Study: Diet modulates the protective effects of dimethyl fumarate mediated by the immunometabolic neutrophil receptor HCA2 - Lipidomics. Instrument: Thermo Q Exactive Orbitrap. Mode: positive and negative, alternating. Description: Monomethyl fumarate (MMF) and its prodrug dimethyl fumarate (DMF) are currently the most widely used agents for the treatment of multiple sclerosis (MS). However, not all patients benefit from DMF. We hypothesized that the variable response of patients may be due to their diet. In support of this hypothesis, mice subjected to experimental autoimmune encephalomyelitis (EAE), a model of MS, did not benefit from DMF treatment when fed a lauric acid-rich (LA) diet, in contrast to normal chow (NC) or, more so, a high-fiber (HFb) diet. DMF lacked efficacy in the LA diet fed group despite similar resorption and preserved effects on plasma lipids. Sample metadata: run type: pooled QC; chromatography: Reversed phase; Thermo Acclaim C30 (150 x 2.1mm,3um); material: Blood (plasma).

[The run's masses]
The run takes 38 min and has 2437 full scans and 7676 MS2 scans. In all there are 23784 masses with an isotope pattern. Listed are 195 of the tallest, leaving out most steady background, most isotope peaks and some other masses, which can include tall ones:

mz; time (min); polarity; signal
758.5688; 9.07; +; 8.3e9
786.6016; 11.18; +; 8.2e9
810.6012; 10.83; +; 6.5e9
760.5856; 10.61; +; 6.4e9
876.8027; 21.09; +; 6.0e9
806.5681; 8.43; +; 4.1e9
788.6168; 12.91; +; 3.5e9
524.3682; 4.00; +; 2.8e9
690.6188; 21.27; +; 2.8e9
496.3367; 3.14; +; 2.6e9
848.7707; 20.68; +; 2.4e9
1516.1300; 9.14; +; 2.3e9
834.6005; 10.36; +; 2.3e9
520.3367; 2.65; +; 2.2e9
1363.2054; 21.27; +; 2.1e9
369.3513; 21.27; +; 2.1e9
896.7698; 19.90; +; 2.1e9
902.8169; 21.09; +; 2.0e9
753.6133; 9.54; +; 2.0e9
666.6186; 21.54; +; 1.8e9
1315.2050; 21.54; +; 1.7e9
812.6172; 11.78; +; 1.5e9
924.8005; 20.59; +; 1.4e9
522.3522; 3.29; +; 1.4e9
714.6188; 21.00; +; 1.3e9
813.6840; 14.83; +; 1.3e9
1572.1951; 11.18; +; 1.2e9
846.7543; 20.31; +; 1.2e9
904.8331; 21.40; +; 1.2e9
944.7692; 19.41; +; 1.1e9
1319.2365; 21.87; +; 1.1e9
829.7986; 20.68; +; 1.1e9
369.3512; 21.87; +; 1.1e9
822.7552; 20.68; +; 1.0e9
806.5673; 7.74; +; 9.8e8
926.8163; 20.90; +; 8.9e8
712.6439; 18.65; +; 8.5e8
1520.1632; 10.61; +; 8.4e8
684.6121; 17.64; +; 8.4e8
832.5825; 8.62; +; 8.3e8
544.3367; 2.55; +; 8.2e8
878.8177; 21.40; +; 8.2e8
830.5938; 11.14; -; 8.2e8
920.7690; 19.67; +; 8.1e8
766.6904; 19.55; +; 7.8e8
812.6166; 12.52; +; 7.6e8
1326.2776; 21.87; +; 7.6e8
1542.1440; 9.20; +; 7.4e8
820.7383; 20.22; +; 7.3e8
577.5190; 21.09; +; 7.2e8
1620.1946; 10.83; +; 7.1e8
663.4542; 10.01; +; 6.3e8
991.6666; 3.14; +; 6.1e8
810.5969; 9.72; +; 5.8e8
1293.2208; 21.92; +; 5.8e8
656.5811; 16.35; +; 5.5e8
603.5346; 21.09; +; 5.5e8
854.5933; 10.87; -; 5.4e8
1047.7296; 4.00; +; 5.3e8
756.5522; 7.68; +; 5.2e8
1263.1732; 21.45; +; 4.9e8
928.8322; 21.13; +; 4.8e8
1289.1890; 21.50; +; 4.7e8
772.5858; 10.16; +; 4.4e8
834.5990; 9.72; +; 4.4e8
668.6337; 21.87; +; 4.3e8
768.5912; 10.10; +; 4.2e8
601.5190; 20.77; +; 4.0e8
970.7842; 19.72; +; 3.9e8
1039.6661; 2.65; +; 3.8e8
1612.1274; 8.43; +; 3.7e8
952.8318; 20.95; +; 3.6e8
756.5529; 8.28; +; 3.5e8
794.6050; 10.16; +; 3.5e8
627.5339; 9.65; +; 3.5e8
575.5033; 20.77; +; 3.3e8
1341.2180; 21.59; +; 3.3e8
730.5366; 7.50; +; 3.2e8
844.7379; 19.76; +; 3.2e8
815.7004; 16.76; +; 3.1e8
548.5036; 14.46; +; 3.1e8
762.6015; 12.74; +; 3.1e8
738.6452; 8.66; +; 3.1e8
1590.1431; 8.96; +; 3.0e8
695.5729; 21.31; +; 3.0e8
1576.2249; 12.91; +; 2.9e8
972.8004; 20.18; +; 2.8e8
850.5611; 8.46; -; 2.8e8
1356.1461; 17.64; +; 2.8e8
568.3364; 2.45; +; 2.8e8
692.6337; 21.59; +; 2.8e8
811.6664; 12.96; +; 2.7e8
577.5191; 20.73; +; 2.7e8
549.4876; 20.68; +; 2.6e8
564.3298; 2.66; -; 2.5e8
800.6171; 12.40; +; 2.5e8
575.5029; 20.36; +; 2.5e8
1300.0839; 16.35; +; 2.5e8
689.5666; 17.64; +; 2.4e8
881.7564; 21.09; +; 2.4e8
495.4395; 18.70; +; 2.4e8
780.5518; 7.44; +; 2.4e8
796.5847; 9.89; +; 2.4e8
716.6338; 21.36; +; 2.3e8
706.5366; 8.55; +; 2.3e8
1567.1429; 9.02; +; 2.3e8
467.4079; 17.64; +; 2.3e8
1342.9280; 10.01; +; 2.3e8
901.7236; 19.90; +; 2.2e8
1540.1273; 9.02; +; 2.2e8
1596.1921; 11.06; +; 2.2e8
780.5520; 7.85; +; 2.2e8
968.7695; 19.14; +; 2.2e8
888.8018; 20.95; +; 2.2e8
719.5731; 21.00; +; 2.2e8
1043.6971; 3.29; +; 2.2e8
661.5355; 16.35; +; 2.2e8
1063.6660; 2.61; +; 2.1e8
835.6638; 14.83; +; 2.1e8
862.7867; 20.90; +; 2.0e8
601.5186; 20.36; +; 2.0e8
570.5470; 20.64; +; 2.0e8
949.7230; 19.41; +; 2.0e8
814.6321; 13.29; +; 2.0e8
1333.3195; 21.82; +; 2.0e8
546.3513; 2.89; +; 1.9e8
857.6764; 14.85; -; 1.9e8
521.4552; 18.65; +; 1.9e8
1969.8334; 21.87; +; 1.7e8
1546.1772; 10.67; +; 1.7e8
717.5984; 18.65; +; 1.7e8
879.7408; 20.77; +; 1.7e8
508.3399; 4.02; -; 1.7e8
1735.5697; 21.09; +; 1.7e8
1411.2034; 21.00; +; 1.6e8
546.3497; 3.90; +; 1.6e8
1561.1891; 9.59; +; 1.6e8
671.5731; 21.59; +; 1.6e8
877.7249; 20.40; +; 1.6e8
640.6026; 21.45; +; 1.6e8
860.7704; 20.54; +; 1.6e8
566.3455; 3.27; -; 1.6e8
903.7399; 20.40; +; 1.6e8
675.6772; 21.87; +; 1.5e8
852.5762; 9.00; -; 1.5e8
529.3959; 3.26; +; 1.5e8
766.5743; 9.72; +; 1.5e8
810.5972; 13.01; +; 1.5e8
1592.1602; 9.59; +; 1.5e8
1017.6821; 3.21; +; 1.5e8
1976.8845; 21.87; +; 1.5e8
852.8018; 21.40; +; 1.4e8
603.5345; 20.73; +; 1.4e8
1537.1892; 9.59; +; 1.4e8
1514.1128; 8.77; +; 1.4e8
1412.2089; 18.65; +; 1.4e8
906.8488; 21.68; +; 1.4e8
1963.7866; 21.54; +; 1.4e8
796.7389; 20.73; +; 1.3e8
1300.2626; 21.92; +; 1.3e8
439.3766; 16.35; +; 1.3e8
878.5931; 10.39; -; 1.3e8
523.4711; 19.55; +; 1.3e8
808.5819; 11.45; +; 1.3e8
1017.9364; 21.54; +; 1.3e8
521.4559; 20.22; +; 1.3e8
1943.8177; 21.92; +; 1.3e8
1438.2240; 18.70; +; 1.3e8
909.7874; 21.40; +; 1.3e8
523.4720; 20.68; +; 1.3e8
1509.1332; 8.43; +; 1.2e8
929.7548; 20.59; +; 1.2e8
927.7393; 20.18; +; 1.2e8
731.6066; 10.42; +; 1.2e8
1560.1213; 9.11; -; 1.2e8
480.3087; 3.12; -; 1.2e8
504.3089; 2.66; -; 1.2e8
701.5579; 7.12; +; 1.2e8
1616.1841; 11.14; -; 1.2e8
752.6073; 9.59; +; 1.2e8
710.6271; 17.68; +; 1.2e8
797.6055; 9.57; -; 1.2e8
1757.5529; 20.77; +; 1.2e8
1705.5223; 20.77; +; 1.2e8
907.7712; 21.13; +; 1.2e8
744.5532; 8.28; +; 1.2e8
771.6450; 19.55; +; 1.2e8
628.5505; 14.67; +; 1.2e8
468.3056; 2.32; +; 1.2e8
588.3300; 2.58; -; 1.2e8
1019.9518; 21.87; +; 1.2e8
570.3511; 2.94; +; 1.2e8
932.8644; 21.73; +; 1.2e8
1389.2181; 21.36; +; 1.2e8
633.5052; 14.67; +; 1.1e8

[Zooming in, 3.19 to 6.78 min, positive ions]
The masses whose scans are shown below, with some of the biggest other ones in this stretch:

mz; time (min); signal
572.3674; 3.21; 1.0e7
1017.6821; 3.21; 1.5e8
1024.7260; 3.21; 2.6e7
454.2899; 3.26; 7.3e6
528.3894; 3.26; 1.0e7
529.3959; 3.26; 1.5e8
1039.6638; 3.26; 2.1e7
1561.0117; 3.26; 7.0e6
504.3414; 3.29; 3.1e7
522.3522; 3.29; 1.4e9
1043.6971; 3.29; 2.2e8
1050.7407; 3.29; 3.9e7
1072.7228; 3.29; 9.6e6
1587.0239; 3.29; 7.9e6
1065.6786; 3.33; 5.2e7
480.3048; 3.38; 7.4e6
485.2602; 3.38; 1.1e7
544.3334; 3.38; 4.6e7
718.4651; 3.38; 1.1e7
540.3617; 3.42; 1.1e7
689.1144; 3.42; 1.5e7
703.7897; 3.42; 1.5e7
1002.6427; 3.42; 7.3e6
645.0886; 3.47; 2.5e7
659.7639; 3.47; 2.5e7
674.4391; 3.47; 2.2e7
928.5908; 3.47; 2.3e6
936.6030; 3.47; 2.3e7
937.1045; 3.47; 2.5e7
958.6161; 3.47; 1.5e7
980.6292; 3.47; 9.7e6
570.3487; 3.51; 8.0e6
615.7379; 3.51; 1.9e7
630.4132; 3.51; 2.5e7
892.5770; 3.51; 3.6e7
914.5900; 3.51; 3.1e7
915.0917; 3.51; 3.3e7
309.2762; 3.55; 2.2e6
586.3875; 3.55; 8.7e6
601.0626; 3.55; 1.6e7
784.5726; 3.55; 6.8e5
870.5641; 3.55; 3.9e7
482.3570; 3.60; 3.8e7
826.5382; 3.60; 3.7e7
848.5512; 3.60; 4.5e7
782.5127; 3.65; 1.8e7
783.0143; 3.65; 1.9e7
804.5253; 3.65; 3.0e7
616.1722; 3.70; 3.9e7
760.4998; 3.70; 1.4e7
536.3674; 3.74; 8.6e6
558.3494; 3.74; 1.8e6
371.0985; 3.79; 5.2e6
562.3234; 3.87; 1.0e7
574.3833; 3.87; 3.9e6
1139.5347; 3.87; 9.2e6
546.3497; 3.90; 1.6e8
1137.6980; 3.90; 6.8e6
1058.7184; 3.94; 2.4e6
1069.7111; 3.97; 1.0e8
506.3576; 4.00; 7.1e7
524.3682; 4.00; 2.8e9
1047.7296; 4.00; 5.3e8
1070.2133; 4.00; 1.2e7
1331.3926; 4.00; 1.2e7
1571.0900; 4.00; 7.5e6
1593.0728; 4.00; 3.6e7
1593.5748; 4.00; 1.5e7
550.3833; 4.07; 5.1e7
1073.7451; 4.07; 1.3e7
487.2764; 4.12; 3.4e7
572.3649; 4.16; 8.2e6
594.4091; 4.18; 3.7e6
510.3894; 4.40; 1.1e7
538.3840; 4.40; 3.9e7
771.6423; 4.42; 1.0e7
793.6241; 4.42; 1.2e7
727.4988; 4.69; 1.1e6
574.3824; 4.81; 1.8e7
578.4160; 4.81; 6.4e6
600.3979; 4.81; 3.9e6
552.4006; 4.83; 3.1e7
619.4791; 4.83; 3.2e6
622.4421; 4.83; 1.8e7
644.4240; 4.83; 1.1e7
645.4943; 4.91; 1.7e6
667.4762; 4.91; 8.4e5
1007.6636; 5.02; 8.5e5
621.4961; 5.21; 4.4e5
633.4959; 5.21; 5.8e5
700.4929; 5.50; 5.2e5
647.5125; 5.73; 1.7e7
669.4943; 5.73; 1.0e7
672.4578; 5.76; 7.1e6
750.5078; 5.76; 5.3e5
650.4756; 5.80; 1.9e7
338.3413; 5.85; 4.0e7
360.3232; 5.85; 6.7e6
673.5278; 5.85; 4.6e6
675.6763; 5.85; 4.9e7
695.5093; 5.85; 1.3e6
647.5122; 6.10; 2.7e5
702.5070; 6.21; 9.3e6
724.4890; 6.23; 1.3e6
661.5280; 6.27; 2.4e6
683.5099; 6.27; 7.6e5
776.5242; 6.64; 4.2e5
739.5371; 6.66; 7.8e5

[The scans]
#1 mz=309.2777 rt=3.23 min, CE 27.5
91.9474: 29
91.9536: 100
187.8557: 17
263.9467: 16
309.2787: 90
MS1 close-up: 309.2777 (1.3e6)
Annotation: Composition C20H37O2+; not identified further. A better scan would help confirm this. Much of the strong signal is not assigned to this ion.

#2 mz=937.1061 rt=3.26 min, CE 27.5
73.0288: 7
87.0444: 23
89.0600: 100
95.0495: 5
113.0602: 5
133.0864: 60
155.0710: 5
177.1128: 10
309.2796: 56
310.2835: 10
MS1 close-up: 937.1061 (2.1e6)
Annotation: Small ions: 89.0600 C4H9O2+, 87.0444 C4H7O2+, 73.0288 C3H5O2+. No formula scored well. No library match.

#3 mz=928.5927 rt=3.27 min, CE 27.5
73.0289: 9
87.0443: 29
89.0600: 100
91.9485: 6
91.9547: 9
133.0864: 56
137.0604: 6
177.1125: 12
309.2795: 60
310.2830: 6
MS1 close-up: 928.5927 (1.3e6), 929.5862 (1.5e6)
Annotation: Small ions: 89.0600 C4H9O2+, 87.0443 C4H7O2+, 73.0289 C3H5O2+. No formula scored well. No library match.

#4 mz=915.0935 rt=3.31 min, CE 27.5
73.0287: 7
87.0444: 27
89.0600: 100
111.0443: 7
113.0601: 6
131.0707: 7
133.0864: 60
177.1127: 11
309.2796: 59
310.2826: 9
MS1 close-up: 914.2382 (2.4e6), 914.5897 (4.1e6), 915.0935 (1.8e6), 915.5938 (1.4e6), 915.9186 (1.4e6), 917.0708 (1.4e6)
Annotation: Small ions: 89.0600 C4H9O2+, 87.0444 C4H7O2+, 73.0287 C3H5O2+. No formula scored well. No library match.

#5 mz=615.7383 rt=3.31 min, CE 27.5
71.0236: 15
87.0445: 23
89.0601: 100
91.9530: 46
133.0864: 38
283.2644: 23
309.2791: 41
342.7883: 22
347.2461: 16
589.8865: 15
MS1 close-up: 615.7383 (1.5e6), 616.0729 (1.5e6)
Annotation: Reads as multiply charged ion. This ion alone may not settle the call. Confidence 0.90.

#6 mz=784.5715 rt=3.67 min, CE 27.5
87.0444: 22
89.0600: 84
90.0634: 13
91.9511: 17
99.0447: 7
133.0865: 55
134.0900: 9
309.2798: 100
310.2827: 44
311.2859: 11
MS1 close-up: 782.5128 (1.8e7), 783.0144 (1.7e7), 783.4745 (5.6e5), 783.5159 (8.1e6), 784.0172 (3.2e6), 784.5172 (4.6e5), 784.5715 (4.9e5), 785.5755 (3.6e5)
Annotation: C40H82NO13+; most likely C40H78O13 as [M+NH4]+. No structure assigned. Confidence 0.94.
Peak formulas, by exact mass: 309.2798 C20H37O2+; 133.0865 C6H13O3+; 99.0447 C5H7O2+; 89.0600 C4H9O2+; 87.0444 C4H7O2+
Structure candidates for C40H78O13 [M+NH4]+, most likely first: CCCCCCCCC=CCCCCCCCC(=O)OCCOCCOCCOCCOCCOCCOCCOCCOCCOCCOCCO (in silico), p=0.20; something else, p=0.80

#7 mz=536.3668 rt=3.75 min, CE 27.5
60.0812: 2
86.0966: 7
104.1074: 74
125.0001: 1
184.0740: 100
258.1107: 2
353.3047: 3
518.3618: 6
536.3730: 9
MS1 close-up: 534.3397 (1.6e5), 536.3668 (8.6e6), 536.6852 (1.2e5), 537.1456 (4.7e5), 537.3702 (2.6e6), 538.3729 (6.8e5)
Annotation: C27H55NO7P+; most likely C27H54NO7P as [M+H]+. No structure assigned. Confidence 0.97. Likely class: Glycerophospholipids.
Peak formulas, by exact mass: 536.3730 C27H55NO7P+ precursor; 518.3618 C27H53NO6P+ (loss of H2O); 184.0740 C5H15NO4P+; 104.1074 C5H14NO+; 86.0966 C5H12N+
Structure candidates for C27H54NO7P [M+H]+, most likely first: CCCCCCC1CC1CCCCCCCCCC(=O)OCC(O)COP(=O)([O-])OCC[N+](C)(C)C, p=0.13; something else, p=0.87

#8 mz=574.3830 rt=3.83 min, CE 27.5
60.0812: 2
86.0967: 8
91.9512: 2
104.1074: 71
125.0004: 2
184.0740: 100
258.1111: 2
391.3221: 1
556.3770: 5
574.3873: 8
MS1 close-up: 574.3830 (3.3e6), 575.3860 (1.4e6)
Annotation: C30H57NO7P+; most likely C30H56NO7P as [M+H]+. No structure assigned. Confidence 0.97. Likely class: Glycerophospholipids.
Peak formulas, by exact mass: 574.3873 C30H57NO7P+ precursor; 556.3770 C30H55NO6P+ (loss of H2O); 184.0740 C5H15NO4P+; 104.1074 C5H14NO+; 86.0967 C5H12N+

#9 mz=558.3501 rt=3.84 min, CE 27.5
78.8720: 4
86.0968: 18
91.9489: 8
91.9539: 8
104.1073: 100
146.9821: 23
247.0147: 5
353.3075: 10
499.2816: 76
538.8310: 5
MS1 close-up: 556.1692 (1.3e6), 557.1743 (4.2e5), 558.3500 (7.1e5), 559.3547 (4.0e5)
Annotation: Elutes with scan 7, and together they fit one molecule, C27H54NO7P, as [M+H]+ there and [M+Na]+ here. A weak lead: LPC 19:1, C27H54NO7P, [M+Na]+. Confidence 0.94.
Peak formulas, by exact mass: 499.2816 C24H45NaO7P+ (loss of C3H9N); 353.3075 C22H41O3+; 146.9821 C2H5NaO4P+; 104.1073 C5H14NO+; 86.0968 C5H12N+

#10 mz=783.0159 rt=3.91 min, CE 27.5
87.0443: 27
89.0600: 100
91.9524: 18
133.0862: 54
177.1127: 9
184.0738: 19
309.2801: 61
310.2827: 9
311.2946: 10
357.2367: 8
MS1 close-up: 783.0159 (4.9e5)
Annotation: Small ions: 89.0600 C4H9O2+, 87.0443 C4H7O2+. No formula scored well. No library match.

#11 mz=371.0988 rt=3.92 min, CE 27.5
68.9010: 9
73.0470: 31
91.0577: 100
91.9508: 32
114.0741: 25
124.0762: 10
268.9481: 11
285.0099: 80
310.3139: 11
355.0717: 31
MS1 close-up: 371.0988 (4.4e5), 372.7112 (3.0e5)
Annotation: Reads as siloxane background ion. Confidence 0.95.

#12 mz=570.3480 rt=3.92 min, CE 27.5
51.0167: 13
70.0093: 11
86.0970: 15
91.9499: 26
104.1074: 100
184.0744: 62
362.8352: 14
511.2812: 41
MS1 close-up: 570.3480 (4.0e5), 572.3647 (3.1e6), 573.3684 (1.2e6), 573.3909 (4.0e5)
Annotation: C28H54NNaO7P+; most likely C28H54NO7P as [M+Na]+. No structure assigned. Confidence 0.72. Likely class: Glycerophospholipids. A better scan would help confirm this.
Peak formulas, by exact mass: 511.2812 C25H45NaO7P+ (loss of C3H9N); 104.1074 C5H14NO+; 86.0970 C5H12N+

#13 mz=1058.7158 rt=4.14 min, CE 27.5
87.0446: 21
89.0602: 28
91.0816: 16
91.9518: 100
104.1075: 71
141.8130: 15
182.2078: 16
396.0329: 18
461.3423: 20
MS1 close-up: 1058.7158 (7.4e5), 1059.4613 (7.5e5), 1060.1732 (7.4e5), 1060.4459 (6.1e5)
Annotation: Small ions: 104.1075 C5H14NO+, 89.0602 C4H9O2+, 87.0446 C4H7O2+. No formula scored well. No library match.

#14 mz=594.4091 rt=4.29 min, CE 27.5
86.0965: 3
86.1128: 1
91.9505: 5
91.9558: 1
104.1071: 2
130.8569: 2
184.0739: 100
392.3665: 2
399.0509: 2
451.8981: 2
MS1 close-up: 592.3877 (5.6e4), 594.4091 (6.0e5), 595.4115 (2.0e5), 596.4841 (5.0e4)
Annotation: C30H61NO8P+; most likely C30H60NO8P as [M+H]+. No structure assigned. Confidence 0.91. Likely class: Glycerophospholipids.
Peak formulas, by exact mass: 184.0739 C5H15NO4P+

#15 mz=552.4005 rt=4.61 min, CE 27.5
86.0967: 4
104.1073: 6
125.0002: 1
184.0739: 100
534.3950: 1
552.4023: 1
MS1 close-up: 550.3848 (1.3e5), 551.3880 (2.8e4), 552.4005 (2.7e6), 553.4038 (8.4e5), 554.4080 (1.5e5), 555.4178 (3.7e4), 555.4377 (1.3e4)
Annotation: [M+H]+ of LPC 20:0, C28H58NO7P (rule-based lipid annotation).
Peak formulas, by exact mass: 552.4023 C28H59NO7P+ precursor; 184.0739 C5H15NO4P+; 104.1073 C5H14NO+

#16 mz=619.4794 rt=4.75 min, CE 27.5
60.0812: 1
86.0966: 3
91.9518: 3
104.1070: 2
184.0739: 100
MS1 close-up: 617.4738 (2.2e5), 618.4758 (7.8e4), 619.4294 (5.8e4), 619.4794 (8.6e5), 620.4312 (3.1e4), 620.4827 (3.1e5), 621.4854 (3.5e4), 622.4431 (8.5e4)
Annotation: Level 3: SM 28:1;O2 | C33H67N2O6P | [M+H]+.
Peak formulas, by exact mass: 184.0739 C5H15NO4P+

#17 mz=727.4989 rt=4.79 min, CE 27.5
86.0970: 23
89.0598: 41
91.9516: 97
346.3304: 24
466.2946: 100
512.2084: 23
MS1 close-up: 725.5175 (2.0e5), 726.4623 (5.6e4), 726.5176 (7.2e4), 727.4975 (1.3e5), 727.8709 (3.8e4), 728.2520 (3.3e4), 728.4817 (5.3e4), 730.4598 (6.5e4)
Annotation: Small ions: 89.0598 C4H9O2+, 86.0970 C5H12N+. No formula scored well. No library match.

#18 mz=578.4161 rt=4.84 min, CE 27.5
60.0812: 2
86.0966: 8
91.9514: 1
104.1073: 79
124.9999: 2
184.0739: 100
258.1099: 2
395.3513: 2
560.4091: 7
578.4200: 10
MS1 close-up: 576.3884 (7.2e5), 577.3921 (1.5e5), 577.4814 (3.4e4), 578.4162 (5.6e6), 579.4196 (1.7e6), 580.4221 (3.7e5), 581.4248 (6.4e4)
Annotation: Level 3: LPC 22:1 | C30H60NO7P | [M+H]+.
Peak formulas, by exact mass: 578.4200 C30H61NO7P+ precursor; 560.4091 C30H59NO6P+ (loss of H2O); 184.0739 C5H15NO4P+; 104.1073 C5H14NO+; 86.0966 C5H12N+

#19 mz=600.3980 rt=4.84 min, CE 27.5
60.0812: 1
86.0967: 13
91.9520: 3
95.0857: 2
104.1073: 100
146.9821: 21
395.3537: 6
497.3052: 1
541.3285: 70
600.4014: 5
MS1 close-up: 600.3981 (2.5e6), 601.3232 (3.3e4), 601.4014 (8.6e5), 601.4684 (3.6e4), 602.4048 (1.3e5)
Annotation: Comes out with scan 18, and together they fit one molecule, C30H60NO7P, as [M+H]+ there and [M+Na]+ here. The ion is then C30H60NNaO7P+.
Peak formulas, by exact mass: 600.4014 C30H60NNaO7P+ precursor; 541.3285 C27H51NaO7P+ (loss of C3H9N); 146.9821 C2H5NaO4P+; 104.1073 C5H14NO+; 86.0967 C5H12N+

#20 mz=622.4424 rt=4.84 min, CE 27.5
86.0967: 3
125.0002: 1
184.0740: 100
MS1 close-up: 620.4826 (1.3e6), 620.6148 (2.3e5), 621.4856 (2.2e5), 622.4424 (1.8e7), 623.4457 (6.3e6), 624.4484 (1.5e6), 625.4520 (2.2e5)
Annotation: Composition C32H65NO8P+; not identified further. Confidence 1.00. Likely class: Glycerophospholipids.
Peak formulas, by exact mass: 184.0740 C5H15NO4P+

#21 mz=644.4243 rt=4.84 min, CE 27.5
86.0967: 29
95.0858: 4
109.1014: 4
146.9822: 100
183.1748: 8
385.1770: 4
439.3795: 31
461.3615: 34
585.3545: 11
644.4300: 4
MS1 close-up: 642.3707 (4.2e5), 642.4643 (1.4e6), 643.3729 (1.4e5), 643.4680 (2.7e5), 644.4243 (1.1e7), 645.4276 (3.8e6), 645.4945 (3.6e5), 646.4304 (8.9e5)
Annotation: A weak lead: PC 24:0, C32H64NO8P, [M+Na]+. Confidence 0.52.
Peak formulas, by exact mass: 644.4300 C32H64NNaO8P+ precursor; 585.3545 C29H55NaO8P+ (loss of C3H9N); 385.1770 C17H31NaO6P+; 183.1748 C12H23O+; 146.9822 C2H5NaO4P+; 95.0858 C7H11+; 86.0967 C5H12N+

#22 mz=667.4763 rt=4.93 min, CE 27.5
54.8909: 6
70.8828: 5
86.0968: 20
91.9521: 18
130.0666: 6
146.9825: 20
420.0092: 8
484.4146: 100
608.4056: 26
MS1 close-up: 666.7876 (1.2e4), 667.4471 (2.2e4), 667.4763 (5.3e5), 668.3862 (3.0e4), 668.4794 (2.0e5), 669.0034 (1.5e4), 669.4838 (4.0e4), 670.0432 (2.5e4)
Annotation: [M+Na]+ of SM 30:2;O2, C35H69N2O6P. Confidence 0.99.
Peak formulas, by exact mass: 608.4056 C32H60NNaO6P+ (loss of C3H9N); 146.9825 C2H5NaO4P+; 130.0666 C9H8N+; 86.0968 C5H12N+

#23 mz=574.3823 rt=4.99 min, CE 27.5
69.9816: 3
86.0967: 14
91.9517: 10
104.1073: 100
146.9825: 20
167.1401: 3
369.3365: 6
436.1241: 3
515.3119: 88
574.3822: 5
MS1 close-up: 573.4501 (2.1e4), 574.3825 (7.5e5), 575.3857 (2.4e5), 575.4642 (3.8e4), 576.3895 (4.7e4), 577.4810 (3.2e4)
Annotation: This mass peaks at the same time as that of scan 15, and the two masses fit one molecule, C28H58NO7P, as [M+H]+ there and [M+Na]+ here. That would make the ion C28H58NNaO7P+.
Peak formulas, by exact mass: 574.3822 C28H58NNaO7P+ precursor; 515.3119 C25H49NaO7P+ (loss of C3H9N); 369.3365 C23H45O3+; 146.9825 C2H5NaO4P+; 104.1073 C5H14NO+; 86.0967 C5H12N+

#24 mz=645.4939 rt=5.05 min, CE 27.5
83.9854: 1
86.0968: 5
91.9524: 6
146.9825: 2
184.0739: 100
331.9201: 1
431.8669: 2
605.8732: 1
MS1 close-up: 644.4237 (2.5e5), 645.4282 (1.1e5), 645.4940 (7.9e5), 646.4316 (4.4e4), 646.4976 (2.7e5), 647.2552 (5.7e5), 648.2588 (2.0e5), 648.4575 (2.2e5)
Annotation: Elutes with scan 22, and together they fit one molecule, C35H69N2O6P, as [M+Na]+ there and [M+H]+ here. Fragments are those of a sphingomyelin. Mass fits SM 30:2;O2, C35H69N2O6P, as [M+H]+.
Peak formulas, by exact mass: 184.0739 C5H15NO4P+; 86.0968 C5H12N+

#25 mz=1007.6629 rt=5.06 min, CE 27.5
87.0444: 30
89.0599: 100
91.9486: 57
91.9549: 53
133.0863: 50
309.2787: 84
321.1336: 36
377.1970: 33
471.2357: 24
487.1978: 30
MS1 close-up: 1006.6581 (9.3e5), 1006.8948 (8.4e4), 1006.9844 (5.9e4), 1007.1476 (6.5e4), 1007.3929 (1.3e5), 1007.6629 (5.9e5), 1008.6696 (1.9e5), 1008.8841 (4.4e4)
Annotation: Small ions: 89.0599 C4H9O2+, 87.0444 C4H7O2+. No formula scored well. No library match.

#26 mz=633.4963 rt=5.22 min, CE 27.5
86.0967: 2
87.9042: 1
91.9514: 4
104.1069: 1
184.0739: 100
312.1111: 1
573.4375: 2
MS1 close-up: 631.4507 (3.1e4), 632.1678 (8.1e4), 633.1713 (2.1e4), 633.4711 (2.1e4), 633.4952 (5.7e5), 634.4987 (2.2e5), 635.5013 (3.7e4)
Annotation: Level 3: SM 29:1;O2 | C34H69N2O6P | [M+H]+.
Peak formulas, by exact mass: 184.0739 C5H15NO4P+

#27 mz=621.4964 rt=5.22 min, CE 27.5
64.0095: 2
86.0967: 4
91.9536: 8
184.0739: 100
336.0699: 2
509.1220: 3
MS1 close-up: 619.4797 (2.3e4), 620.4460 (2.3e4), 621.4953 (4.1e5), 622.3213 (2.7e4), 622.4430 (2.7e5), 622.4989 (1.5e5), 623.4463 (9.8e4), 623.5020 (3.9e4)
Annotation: SM 28:0;O2, C33H69N2O6P, [M+H]+; sphingomyelin by its class-specific fragments. Sum composition; the individual chains are not resolved.
Peak formulas, by exact mass: 184.0739 C5H15NO4P+; 86.0967 C5H12N+

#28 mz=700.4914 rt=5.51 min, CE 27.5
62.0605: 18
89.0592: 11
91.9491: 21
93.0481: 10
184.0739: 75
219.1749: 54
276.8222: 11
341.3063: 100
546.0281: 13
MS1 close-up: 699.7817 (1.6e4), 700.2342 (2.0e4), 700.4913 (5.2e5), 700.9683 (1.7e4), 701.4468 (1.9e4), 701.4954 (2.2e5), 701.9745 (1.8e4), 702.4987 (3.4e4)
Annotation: Fragments are those of a phosphatidylcholine. Mass fits PC 30:3, C38H70NO8P, as [M+H]+. Sum composition; the individual chains are not resolved.
Peak formulas, by exact mass: 341.3063 C21H41O3+; 219.1749 C15H23O+; 184.0739 C5H15NO4P+; 62.0605 C2H8NO+

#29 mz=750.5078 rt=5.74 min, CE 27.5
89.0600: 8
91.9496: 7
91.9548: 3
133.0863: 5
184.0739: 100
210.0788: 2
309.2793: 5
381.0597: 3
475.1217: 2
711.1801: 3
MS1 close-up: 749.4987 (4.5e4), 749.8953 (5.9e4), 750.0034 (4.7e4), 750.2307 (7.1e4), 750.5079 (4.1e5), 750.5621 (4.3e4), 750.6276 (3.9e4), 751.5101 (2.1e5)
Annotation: PC 34:6, C42H72NO8P, [M+H]+; phosphatidylcholine by its class-specific fragments. Only the total of carbons and double bonds is known.
Peak formulas, by exact mass: 309.2793 C20H37O2+; 184.0739 C5H15NO4P+

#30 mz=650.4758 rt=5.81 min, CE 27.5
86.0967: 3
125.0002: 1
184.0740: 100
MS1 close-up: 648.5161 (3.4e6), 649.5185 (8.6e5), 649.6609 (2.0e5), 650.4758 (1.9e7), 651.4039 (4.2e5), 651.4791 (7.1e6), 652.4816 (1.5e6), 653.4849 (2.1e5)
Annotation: Composition C34H69NO8P+; not identified further. Confidence 1.00. Likely class: Glycerophospholipids.
Peak formulas, by exact mass: 184.0740 C5H15NO4P+

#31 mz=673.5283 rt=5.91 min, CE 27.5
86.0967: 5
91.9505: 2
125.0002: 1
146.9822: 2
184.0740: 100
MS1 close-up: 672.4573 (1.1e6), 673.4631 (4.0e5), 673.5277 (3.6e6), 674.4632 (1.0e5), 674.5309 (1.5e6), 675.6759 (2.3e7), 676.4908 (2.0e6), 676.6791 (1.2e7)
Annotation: C37H74N2O6P+; most likely C37H73N2O6P as [M+H]+. No structure assigned. Confidence 1.00. Likely class: Sphingolipids.
Peak formulas, by exact mass: 184.0740 C5H15NO4P+; 86.0967 C5H12N+

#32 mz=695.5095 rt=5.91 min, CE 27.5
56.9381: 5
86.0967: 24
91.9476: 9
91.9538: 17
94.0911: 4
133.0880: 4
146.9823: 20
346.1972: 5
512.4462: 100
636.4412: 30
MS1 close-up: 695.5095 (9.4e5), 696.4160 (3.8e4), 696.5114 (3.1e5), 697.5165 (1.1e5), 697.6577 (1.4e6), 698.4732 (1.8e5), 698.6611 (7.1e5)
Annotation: Appears at about the same time as scan 31, and together they fit one molecule, C37H73N2O6P, as [M+H]+ there and [M+Na]+ here. [M+Na]+ of SM 32:2;O2, C37H73N2O6P. Confidence 0.98.
Peak formulas, by exact mass: 636.4412 C34H64NNaO6P+ (loss of C3H9N); 146.9823 C2H5NaO4P+; 86.0967 C5H12N+

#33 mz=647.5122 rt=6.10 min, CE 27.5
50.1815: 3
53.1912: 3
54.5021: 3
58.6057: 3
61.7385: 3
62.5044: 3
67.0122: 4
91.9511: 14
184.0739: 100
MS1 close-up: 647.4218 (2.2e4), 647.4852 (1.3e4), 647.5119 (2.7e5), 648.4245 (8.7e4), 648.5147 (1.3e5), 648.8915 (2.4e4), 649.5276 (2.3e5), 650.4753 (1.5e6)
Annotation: C35H72N2O6P+; most likely C35H71N2O6P as [M+H]+. No structure assigned. Confidence 0.86. Likely class: Sphingolipids.
Peak formulas, by exact mass: 184.0739 C5H15NO4P+

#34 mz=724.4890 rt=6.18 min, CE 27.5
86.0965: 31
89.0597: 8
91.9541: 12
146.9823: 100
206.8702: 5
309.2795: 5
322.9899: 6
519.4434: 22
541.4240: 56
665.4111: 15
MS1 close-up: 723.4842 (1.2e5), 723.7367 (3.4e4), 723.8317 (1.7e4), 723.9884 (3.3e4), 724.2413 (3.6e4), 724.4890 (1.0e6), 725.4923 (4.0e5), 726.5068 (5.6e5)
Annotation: C38H72NNaO8P+; most likely C38H72NO8P as [M+Na]+. No structure assigned. Confidence 0.97. Likely class: Glycerophospholipids.
Peak formulas, by exact mass: 146.9823 C2H5NaO4P+; 86.0965 C5H12N+

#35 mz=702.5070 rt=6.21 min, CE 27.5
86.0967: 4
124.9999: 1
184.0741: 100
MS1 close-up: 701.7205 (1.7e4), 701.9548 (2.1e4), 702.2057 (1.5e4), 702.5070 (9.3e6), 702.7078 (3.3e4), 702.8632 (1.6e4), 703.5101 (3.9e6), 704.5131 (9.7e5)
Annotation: Appears at about the same time as scan 34, and together they fit one molecule, C38H72NO8P, as [M+Na]+ there and [M+H]+ here. So this ion is probably C38H73NO8P+.
Peak formulas, by exact mass: 184.0741 C5H15NO4P+

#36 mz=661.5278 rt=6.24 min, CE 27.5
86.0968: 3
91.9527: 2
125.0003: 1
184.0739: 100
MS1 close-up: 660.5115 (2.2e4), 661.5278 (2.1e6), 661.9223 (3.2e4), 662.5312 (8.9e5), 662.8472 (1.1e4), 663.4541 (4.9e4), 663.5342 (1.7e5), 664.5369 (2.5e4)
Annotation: [M+H]+ of SM 31:1;O2, C36H73N2O6P. Confidence 1.00.
Peak formulas, by exact mass: 184.0739 C5H15NO4P+

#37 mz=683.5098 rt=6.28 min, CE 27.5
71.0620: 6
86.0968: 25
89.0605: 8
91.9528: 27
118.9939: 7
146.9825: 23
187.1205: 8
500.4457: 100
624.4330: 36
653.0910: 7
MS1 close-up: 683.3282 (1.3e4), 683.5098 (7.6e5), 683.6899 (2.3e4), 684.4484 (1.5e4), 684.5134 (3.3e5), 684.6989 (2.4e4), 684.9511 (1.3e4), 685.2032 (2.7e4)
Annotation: Appears at about the same time as scan 36, and the two masses fit one molecule, C36H73N2O6P, as [M+H]+ there and [M+Na]+ here. So this ion is probably C36H73N2NaO6P+.
Peak formulas, by exact mass: 624.4330 C33H64NNaO6P+ (loss of C3H9N); 146.9825 C2H5NaO4P+; 86.0968 C5H12N+

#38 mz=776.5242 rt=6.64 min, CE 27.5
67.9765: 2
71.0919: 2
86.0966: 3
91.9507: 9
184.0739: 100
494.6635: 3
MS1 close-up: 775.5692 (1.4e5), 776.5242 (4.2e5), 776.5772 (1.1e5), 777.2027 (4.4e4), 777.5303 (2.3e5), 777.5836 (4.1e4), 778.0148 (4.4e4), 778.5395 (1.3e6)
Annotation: phosphatidylcholine; PC 36:7; C44H74NO8P; [M+H]+. Sum composition; the individual chains are not resolved.
Peak formulas, by exact mass: 184.0739 C5H15NO4P+

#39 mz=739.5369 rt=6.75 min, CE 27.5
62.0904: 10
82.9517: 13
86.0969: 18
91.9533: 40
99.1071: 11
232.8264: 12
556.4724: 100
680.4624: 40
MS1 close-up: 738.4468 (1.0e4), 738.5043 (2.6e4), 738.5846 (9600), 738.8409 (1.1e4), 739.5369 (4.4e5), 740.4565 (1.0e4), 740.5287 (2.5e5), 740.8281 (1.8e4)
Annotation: Likely the lipid SM 34:2;O3 (C39H77N2O7P, [M+Na]+). Confidence 0.78.
Peak formulas, by exact mass: 680.4624 C36H68NNaO7P+ (loss of C3H9N); 86.0969 C5H12N+

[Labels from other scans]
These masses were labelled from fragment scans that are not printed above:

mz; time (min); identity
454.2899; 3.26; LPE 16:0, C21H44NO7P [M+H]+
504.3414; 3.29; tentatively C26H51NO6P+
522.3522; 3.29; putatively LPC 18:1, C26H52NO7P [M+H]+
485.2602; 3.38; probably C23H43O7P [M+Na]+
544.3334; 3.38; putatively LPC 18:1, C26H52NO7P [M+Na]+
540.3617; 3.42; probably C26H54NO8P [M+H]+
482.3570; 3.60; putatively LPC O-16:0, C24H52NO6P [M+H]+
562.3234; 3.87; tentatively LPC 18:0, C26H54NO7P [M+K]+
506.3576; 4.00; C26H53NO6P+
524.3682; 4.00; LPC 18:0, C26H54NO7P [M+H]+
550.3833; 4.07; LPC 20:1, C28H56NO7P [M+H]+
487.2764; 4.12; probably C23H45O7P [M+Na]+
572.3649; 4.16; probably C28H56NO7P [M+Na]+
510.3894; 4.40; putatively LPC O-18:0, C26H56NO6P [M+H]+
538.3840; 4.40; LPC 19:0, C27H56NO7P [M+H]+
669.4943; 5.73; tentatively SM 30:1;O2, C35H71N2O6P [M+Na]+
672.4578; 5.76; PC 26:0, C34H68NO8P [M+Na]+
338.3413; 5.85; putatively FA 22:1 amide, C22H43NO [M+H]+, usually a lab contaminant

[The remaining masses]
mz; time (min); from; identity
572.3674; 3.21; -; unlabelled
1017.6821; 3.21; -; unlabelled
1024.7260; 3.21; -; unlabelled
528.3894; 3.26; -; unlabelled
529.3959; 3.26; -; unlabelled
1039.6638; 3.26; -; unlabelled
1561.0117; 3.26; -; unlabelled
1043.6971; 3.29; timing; probably [2M+H]+ of the molecule that gives 522.3522 (putatively LPC 18:1)
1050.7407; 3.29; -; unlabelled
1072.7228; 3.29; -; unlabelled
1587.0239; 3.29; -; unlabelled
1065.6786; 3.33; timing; probably [2M+Na]+ of the molecule that gives 522.3522 (putatively LPC 18:1)
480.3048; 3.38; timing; probably [M+NH4]+ of the molecule that gives 485.2602 (C23H43O7P)
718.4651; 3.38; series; probably an ethoxylated polymer, in a series with steps of C2H4O
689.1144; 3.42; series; probably an ethoxylated polymer, in a series with steps of C2H4O
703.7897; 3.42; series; probably an ethoxylated polymer, in a series with steps of C2H4O
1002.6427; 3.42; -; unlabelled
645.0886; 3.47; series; probably an ethoxylated polymer, in a series with steps of C2H4O
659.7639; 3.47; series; probably an ethoxylated polymer, in a series with steps of C2H4O
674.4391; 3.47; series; probably an ethoxylated polymer, in a series with steps of C2H4O
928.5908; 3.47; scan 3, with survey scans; probably an isotope peak of 928.0898
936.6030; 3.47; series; probably an ethoxylated polymer, in a series with steps of C2H4O
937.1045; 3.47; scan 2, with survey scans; probably an isotope peak of 936.6030
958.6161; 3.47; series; probably an ethoxylated polymer, in a series with steps of C2H4O
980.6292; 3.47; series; probably an ethoxylated polymer, in a series with steps of C2H4O
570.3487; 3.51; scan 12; probably C28H54NO7P [M+Na]+
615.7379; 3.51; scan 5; probably a multiply charged ion, in a PEG-type series, so probably a contaminant
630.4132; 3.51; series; probably an ethoxylated polymer, in a series with steps of C2H4O
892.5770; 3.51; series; probably an ethoxylated polymer, in a series with steps of C2H4O
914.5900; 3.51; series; probably an ethoxylated polymer, in a series with steps of C2H4O
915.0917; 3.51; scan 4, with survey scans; probably an isotope peak of 914.5900
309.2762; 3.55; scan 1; probably C20H37O2+ (the spectrum may be mixed)
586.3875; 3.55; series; probably an ethoxylated polymer, in a series with steps of C2H4O
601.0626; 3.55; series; probably an ethoxylated polymer, in a series with steps of C2H4O
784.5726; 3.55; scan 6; probably C40H78O13 [M+NH4]+
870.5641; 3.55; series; probably an ethoxylated polymer, in a series with steps of C2H4O
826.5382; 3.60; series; probably an ethoxylated polymer, in a series with steps of C2H4O
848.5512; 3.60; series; probably an ethoxylated polymer, in a series with steps of C2H4O
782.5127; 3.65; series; probably an ethoxylated polymer, in a series with steps of C2H4O
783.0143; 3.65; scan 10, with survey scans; probably an isotope peak of 782.5127
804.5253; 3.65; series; probably an ethoxylated polymer, in a series with steps of C2H4O
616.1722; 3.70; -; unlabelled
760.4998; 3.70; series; probably an ethoxylated polymer, in a series with steps of C2H4O
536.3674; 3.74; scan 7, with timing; probably [M+H]+ of the molecule that gives 558.3494 (tentatively LPC 19:1)
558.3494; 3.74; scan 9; tentatively LPC 19:1, C27H54NO7P [M+Na]+
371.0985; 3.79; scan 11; probably a siloxane background ion
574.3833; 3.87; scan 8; probably C30H56NO7P [M+H]+
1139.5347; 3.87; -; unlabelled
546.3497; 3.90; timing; probably [M+Na]+ of the molecule that gives 562.3234 (tentatively LPC 18:0)
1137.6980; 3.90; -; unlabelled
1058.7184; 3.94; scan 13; unlabelled
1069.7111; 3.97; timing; probably [2M+Na]+ of the molecule that gives 524.3682 (LPC 18:0)
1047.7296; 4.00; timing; probably [2M+H]+ of the molecule that gives 524.3682 (LPC 18:0)
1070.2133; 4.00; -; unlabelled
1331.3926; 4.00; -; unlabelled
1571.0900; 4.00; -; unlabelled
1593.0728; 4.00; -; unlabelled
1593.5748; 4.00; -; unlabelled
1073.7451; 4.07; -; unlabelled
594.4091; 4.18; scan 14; probably C30H60NO8P [M+H]+
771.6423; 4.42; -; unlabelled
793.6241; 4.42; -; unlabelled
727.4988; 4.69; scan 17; unlabelled
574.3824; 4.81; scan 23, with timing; probably [M+Na]+ of the molecule that gives 552.4006 (LPC 20:0)
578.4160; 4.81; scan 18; LPC 22:1, C30H60NO7P [M+H]+
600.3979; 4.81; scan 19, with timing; probably [M+Na]+ of the molecule that gives 578.4160 (LPC 22:1)
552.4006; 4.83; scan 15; LPC 20:0, C28H58NO7P [M+H]+
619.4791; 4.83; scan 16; SM 28:1;O2, C33H67N2O6P [M+H]+
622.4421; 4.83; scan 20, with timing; probably [M+H]+ of the molecule that gives 644.4240 (tentatively PC 24:0)
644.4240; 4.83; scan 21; tentatively PC 24:0, C32H64NO8P [M+Na]+
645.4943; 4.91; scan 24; SM 30:2;O2, C35H69N2O6P [M+H]+
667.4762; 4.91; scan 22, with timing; probably [M+Na]+ of the molecule that gives 645.4943 (SM 30:2;O2)
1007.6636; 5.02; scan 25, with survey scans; probably an isotope peak of 1006.6588
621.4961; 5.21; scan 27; SM 28:0;O2, C33H69N2O6P [M+H]+
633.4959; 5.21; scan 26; SM 29:1;O2, C34H69N2O6P [M+H]+
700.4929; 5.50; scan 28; PC 30:3, C38H70NO8P [M+H]+
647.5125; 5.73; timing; probably [M+H]+ of the molecule that gives 669.4943 (tentatively SM 30:1;O2)
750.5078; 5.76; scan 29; PC 34:6, C42H72NO8P [M+H]+
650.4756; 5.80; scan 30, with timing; probably [M+H]+ of the molecule that gives 672.4578 (PC 26:0)
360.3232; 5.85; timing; probably [M+Na]+ of the molecule that gives 338.3413 (putatively FA 22:1 amide), usually a lab contaminant
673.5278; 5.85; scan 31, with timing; probably [M+H]+ of the molecule that gives 695.5093 (SM 32:2;O2)
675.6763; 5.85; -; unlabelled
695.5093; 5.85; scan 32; SM 32:2;O2, C37H73N2O6P [M+Na]+
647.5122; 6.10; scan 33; probably C35H71N2O6P [M+H]+
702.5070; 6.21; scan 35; probably C38H72NO8P [M+H]+
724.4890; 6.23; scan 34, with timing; probably [M+Na]+ of the molecule that gives 702.5070 (C38H72NO8P)
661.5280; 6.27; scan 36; SM 31:1;O2, C36H73N2O6P [M+H]+
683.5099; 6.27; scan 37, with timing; probably [M+Na]+ of the molecule that gives 661.5280 (SM 31:1;O2)
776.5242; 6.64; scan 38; PC 36:7, C44H74NO8P [M+H]+
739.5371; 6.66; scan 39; likely SM 34:2;O3, C39H77N2O7P [M+Na]+

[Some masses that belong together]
- At 3.29 min, 3 masses probably come from one molecule, putatively LPC 18:1 (C26H52NO7P): 522.3522 [M+H]+, 1043.6971 [2M+H]+ and 1065.6786 [2M+Na]+.
- At 3.38 min, 2 masses probably come from one molecule, C23H43O7P: 485.2602 [M+Na]+ and 480.3048 [M+NH4]+.
- At 3.74 min, 2 masses probably come from one molecule, tentatively LPC 19:1 (C27H54NO7P): 558.3494 [M+Na]+ and 536.3674 [M+H]+.
- At 3.87 min, 2 masses probably come from one molecule, tentatively LPC 18:0 (C26H54NO7P): 562.3234 [M+K]+ and 546.3497 [M+Na]+.
- At 4.00 min, 3 masses probably come from one molecule, LPC 18:0 (C26H54NO7P): 524.3682 [M+H]+, 1047.7296 [2M+H]+ and 1069.7111 [2M+Na]+.
- At 4.81 min, 2 masses probably come from one molecule, LPC 22:1 (C30H60NO7P): 578.4160 [M+H]+ and 600.3979 [M+Na]+.
- At 4.83 min, 2 masses probably come from one molecule, LPC 20:0 (C28H58NO7P): 552.4006 [M+H]+ and 574.3824 [M+Na]+.
- At 4.83 min, 2 masses probably come from one molecule, tentatively PC 24:0 (C32H64NO8P): 644.4240 [M+Na]+ and 622.4421 [M+H]+.
- At 4.91 min, 2 masses probably come from one molecule, SM 30:2;O2 (C35H69N2O6P): 645.4943 [M+H]+ and 667.4762 [M+Na]+.
- At 5.73 min, 2 masses probably come from one molecule, tentatively SM 30:1;O2 (C35H71N2O6P): 669.4943 [M+Na]+ and 647.5125 [M+H]+.
- At 5.76 min, 2 masses probably come from one molecule, PC 26:0 (C34H68NO8P): 672.4578 [M+Na]+ and 650.4756 [M+H]+.
- At 5.85 min, 2 masses probably come from one molecule, SM 32:2;O2 (C37H73N2O6P): 695.5093 [M+Na]+ and 673.5278 [M+H]+.
- At 5.85 min, 2 masses probably come from one molecule, putatively FA 22:1 amide (C22H43NO), usually a lab contaminant: 338.3413 [M+H]+ and 360.3232 [M+Na]+.
- At 6.21 min, 2 masses probably come from one molecule, C38H72NO8P: 702.5070 [M+H]+ and 724.4890 [M+Na]+.
- At 6.27 min, 2 masses probably come from one molecule, SM 31:1;O2 (C36H73N2O6P): 661.5280 [M+H]+ and 683.5099 [M+Na]+.